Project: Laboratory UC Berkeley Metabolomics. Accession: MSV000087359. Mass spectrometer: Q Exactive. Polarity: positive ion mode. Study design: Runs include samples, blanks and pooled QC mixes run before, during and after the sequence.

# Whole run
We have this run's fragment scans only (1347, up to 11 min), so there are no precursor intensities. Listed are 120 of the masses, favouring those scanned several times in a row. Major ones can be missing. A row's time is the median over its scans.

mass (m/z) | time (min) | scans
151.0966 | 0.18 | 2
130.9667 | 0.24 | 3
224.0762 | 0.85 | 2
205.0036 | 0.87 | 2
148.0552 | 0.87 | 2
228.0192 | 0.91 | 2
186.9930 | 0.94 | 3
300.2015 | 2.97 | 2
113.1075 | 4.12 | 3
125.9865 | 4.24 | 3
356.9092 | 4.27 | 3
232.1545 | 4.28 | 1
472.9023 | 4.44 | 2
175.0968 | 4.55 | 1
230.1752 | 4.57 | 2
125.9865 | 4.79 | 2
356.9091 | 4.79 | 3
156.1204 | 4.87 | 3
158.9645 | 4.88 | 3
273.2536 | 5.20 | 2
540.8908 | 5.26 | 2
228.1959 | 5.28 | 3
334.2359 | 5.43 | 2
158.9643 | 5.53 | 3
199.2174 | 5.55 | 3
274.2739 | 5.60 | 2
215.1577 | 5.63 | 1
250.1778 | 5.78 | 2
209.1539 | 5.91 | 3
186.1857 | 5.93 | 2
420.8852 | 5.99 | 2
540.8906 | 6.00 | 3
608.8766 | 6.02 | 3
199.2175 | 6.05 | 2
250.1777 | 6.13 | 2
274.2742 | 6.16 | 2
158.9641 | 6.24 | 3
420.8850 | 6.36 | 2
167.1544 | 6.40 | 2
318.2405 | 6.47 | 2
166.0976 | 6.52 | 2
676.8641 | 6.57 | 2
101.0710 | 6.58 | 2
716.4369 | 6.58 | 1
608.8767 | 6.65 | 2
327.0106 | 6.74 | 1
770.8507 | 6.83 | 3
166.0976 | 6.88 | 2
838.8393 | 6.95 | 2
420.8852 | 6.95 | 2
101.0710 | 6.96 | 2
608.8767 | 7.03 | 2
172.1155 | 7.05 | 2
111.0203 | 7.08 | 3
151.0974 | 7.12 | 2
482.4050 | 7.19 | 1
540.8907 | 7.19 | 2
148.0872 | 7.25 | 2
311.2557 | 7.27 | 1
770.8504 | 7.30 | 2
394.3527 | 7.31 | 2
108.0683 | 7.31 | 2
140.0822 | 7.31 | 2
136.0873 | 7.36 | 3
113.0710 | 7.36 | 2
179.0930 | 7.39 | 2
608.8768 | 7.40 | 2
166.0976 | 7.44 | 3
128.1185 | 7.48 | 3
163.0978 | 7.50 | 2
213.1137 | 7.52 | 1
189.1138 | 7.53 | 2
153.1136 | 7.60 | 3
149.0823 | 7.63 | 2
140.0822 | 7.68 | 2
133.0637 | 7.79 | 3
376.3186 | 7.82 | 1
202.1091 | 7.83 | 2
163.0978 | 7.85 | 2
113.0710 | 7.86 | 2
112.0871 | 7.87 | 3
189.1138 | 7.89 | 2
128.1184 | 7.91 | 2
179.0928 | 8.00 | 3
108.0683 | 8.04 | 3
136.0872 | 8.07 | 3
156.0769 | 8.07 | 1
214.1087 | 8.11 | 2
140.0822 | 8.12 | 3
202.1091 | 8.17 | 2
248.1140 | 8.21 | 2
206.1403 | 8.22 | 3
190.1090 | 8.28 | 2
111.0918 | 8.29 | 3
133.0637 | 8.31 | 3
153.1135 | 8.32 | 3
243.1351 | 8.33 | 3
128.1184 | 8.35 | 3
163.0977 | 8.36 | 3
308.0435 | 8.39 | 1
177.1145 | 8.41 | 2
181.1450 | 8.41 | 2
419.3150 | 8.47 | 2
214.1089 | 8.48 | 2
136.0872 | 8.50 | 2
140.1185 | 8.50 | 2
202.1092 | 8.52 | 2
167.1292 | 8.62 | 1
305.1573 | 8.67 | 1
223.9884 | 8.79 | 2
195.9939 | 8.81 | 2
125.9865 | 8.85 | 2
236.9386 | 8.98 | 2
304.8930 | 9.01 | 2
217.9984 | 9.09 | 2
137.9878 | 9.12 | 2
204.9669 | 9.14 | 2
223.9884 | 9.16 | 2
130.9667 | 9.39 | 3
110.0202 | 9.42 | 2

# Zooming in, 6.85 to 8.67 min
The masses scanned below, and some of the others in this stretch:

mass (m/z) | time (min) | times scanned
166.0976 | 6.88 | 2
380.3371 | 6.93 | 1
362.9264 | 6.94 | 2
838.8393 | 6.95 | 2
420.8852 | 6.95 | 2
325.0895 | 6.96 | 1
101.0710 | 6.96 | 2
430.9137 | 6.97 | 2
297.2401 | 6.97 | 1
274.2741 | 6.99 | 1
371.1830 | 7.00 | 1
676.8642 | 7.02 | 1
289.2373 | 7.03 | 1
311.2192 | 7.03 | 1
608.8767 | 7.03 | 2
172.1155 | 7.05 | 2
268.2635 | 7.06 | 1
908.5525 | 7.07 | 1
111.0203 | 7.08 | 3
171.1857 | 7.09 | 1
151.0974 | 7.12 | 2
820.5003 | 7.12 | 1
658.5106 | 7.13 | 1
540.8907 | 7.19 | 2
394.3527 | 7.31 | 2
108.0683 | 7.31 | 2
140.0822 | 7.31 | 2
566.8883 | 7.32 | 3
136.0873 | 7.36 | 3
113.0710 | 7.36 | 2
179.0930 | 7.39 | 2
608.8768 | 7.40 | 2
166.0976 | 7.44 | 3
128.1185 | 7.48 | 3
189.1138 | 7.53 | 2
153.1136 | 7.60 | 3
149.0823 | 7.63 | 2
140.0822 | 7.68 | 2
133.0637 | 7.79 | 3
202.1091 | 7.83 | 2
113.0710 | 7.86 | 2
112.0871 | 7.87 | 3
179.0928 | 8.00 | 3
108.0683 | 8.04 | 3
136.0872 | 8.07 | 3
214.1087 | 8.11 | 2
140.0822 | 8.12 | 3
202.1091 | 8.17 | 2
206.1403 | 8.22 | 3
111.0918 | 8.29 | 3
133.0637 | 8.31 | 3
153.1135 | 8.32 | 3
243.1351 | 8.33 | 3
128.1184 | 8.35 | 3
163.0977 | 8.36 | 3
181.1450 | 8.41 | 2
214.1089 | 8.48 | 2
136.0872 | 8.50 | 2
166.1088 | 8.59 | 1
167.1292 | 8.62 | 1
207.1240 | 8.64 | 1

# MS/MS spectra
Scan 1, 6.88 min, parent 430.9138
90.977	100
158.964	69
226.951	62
Reads as salt cluster ion. Estimated probability 0.84.

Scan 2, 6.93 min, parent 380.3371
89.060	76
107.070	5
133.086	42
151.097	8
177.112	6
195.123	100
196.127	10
Tentatively 3,6,9,12-Tetraoxatetracosan-1-ol, CCCCCCCCCCCCOCCOCCOCCOCCO or a related isomer (C20H42O5, [M+NH4]+). Estimated probability 0.69. Likely class: Organooxygen compounds.
Peak assignments:
- 107.070 C4H11O3+
- 151.097 C6H15O4+
- 195.123 C8H19O5+

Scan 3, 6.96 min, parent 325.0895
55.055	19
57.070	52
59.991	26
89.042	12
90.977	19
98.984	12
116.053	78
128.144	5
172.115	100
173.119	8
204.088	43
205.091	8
Low-mass fragments fit 57.070 C4H9+, 55.055 C4H7+. Ranked ion formulas (unconfirmed): C11H21N2O5S2+, score 0.09. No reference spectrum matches.

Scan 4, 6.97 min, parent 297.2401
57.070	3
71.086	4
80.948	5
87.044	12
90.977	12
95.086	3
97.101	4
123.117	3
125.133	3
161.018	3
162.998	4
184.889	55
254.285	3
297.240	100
Composition C16H34NaO3+; not identified further. Another ion of the same compound would help confirm this.

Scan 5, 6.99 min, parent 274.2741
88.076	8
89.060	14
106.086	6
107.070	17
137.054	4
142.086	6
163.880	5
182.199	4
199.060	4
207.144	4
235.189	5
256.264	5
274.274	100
Composition C16H36NO2+; not identified further.

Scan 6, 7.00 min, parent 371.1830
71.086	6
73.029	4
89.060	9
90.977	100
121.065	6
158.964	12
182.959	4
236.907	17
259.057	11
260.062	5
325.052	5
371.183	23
Composition C20H28NaO5+; not identified further. Another ion of the same compound would help confirm this. Much of the strong signal is not assigned to this ion.

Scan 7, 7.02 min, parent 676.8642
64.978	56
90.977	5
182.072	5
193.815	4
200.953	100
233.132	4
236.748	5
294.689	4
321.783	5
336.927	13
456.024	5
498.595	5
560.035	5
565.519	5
Reads as inorganic or metal-containing ion. Estimated probability 0.80.

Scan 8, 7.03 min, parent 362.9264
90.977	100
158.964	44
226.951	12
Reads as salt cluster ion. Estimated probability 0.94.

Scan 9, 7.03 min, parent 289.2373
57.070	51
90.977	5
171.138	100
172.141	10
Ion C16H33O4+, likely [M+H]+ of C16H32O4; structure open. Estimated probability 0.96. Likely class: Fatty Acyls.
Peak assignments:
- 57.070 C4H9+
- 171.138 C10H19O2+
Ranked candidates for C16H32O4 [M+H]+:
- 0.51 2-(2-butoxyethoxy)ethyl 2-ethylhexanoate, CCCCOCCOCCOC(=O)C(CC)CCCC
- 0.49 something else

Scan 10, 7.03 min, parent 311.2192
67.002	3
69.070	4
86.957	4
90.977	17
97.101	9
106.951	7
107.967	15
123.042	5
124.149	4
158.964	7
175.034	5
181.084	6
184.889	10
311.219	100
Appears at about the same time as scan 9, and together they fit one molecule, C16H32O4, as [M+H]+ there and [M+Na]+ here. So this ion is probably C16H32NaO4+.

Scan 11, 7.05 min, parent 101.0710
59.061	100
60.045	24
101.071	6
Ion C4H9N2O+, likely [M+H]+ of C4H8N2O; structure open. Estimated probability 0.82. Likely class: Carboxylic acids and derivatives.
Peak assignments:
- 59.061 C2H7N2+ (C2H2O lost)
- 60.045 C2H6NO+ (C2H3N lost)
- 101.071 C4H9N2O+ (precursor)
Ranked candidates for C4H8N2O [M+H]+:
- 0.20 N-(1-aminoethylidene)acetamide, CC(=O)N=C(C)N
- 0.05 N-(methyliminomethyl)acetamide, CN=CNC(C)=O
- 0.75 something else

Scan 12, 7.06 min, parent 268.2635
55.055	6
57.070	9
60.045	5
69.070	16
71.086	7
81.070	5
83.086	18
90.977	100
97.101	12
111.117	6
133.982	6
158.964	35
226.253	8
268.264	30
Best ion formula, uncertain: C17H34NO+. This scan alone may not settle the call. Much of the strong signal is not assigned to this ion.

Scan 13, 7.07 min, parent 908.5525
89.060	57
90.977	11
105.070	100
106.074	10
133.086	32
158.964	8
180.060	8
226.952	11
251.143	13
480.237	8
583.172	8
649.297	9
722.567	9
Low-mass fragments fit 133.086 C6H13O3+, 105.070 C8H9+, 89.060 C4H9O2+. Possible markers: 133.086 (polyethylene glycol unit), 89.060 (polyethylene glycol unit). No formula scored well. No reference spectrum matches.

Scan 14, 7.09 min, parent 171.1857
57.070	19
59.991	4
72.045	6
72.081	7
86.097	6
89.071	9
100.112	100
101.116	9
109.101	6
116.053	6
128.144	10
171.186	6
Ion C10H23N2+, likely [M+H]+ of C10H22N2; structure open. Estimated probability 0.89.
Peak assignments:
- 57.070 C4H9+
- 72.081 C4H10N+ (C6H13N lost)
- 86.097 C5H12N+ (C5H11N lost)
- 100.112 C6H14N+ (C4H9N lost)
- 128.144 C8H18N+ (C2H5N lost)
- 171.186 C10H23N2+ (precursor)

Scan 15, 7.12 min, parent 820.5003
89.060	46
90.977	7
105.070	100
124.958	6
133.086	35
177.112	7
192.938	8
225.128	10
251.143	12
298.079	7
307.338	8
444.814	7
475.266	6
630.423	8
Low-mass fragments fit 133.086 C6H13O3+, 105.070 C8H9+, 89.060 C4H9O2+. Possible markers: 133.086 (polyethylene glycol unit), 89.060 (polyethylene glycol unit). No formula scored well. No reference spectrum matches.

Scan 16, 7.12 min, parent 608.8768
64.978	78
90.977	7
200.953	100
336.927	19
Reads as inorganic or metal-containing ion. Estimated probability 0.80.

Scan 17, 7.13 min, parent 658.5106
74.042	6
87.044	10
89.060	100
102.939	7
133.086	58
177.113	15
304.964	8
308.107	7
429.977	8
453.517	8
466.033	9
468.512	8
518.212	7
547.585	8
Ion C33H72NO11+, likely [M+NH4]+ of C33H68O11; structure open. Estimated probability 0.75. Likely class: Organooxygen compounds.
Peak assignments:
- 87.044 C4H7O2+
- 89.060 C4H9O2+
- 133.086 C6H13O3+
- 177.113 C8H17O4+
Ranked candidates for C33H68O11 [M+NH4]+:
- 0.22 C13-Alcohol-10-ethoxylate, CCCCCCCCCCCCCOCCOCCOCCOCCOCCOCCOCCOCCOCCOCCO
- 0.20 CCCCCCCCCCCC(C)OCCOCCOCCOCCOCCOCCOCCOCCOCCOCCO
- 0.05 CC(C)CCCCCCCCCCOCCOCCOCCOCCOCCOCCOCCOCCOCCOCCO
- 0.53 something else

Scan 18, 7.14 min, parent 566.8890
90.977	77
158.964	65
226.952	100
Reads as salt cluster ion. Estimated probability 0.80.

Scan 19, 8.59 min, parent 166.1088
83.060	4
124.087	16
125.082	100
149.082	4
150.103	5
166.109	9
Composition C7H12N5+; not identified further. Estimated probability 1.00.
Peak assignments:
- 83.060 C4H7N2+ (C3H5N3 lost)
- 124.087 C6H10N3+ (CH2N2 lost)
- 125.082 C5H9N4+ (C2H3N lost)
- 149.082 C7H9N4+ (NH3 lost)
- 166.109 C7H12N5+ (precursor)

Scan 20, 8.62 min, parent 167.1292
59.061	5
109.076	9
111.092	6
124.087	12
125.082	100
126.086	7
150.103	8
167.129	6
Composition C8H15N4+; not identified further. Estimated probability 1.00.
Peak assignments:
- 59.061 C2H7N2+
- 109.076 C6H9N2+ (C2H6N2 lost)
- 111.092 C6H11N2+ (C2H4N2 lost)
- 124.087 C6H10N3+ (C2H5N lost)
- 125.082 C5H9N4+ (C3H6 lost)
- 150.103 C8H12N3+ (NH3 lost)
- 167.129 C8H15N4+ (precursor)

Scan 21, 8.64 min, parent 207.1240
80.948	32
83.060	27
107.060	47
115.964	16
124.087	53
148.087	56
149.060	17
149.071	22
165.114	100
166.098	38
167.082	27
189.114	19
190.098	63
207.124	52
Composition C10H15N4O+; not identified further. Estimated probability 1.00.
Peak assignments:
- 83.060 C4H7N2+
- 107.060 C6H7N2+
- 124.087 C6H10N3+ (C4H5NO lost)
- 148.087 C8H10N3+ (C2H5NO lost)
- 149.071 C8H9N2O+ (C2H6N2 lost)
- 165.114 C8H13N4+ (C2H2O lost)
- 166.098 C8H12N3O+ (C2H3N lost)
- 189.114 C10H13N4+ (H2O lost)
- 190.098 C10H12N3O+ (NH3 lost)
- 207.124 C10H15N4O+ (precursor)

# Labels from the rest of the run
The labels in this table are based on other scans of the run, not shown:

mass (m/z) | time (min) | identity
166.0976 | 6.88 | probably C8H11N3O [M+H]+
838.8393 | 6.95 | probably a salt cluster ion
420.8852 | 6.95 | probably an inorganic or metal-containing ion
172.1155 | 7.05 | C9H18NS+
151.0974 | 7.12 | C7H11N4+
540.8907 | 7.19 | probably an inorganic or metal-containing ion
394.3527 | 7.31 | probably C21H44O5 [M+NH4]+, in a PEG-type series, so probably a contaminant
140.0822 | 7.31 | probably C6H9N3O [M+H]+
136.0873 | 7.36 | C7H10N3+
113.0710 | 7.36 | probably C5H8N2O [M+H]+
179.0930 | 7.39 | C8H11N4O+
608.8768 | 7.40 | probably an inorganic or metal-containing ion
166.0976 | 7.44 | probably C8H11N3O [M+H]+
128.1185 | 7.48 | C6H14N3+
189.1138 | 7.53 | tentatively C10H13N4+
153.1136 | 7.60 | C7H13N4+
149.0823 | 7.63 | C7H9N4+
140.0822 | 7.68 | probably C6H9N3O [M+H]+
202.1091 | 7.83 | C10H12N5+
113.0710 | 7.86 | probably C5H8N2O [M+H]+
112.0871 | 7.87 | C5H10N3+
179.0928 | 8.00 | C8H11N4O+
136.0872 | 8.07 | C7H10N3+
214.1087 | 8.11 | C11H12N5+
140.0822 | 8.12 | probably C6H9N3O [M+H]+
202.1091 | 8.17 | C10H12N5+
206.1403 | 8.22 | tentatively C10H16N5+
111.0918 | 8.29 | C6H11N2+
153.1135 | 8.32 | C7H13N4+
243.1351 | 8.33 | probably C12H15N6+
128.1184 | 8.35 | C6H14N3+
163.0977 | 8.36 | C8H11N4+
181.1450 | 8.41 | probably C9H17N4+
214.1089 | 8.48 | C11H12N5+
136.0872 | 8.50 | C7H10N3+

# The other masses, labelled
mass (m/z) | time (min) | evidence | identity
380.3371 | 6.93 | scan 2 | tentatively 3,6,9,12-Tetraoxatetracosan-1-ol or an isomer, C20H42O5 [M+NH4]+, usually a lab contaminant
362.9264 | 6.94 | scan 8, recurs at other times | probably a salt cluster ion (perhaps background, or a peak's tail)
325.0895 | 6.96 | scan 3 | unknown
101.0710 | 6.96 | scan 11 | probably C4H8N2O [M+H]+
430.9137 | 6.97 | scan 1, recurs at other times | probably a salt cluster ion (perhaps background, or a peak's tail)
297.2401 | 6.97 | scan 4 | probably C16H34NaO3+
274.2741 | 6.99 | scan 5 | probably C16H36NO2+
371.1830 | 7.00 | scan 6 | probably C20H28NaO5+ (the spectrum may be mixed)
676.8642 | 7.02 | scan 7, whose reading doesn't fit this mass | unknown
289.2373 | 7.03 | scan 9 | probably C16H32O4 [M+H]+
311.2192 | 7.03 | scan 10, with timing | probably [M+Na]+ of the molecule that gives 289.2373 (C16H32O4)
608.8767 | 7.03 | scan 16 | probably an inorganic or metal-containing ion
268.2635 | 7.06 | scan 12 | tentatively C17H34NO+ (the spectrum may be mixed)
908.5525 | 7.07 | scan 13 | unknown
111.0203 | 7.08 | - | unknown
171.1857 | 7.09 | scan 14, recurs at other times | probably C10H22N2 [M+H]+ (perhaps background, or a peak's tail)
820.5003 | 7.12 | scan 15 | unknown
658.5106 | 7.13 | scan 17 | probably C33H68O11 [M+NH4]+
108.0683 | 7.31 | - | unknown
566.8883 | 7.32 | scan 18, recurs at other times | probably a salt cluster ion (perhaps background, or a peak's tail)
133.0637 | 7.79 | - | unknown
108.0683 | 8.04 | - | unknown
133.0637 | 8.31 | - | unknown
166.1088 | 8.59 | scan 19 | C7H12N5+
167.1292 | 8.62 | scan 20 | C8H15N4+
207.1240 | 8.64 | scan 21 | C10H15N4O+

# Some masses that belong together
- At 7.03 min, 2 masses probably come from one molecule, C16H32O4: 289.2373 [M+H]+ and 311.2192 [M+Na]+.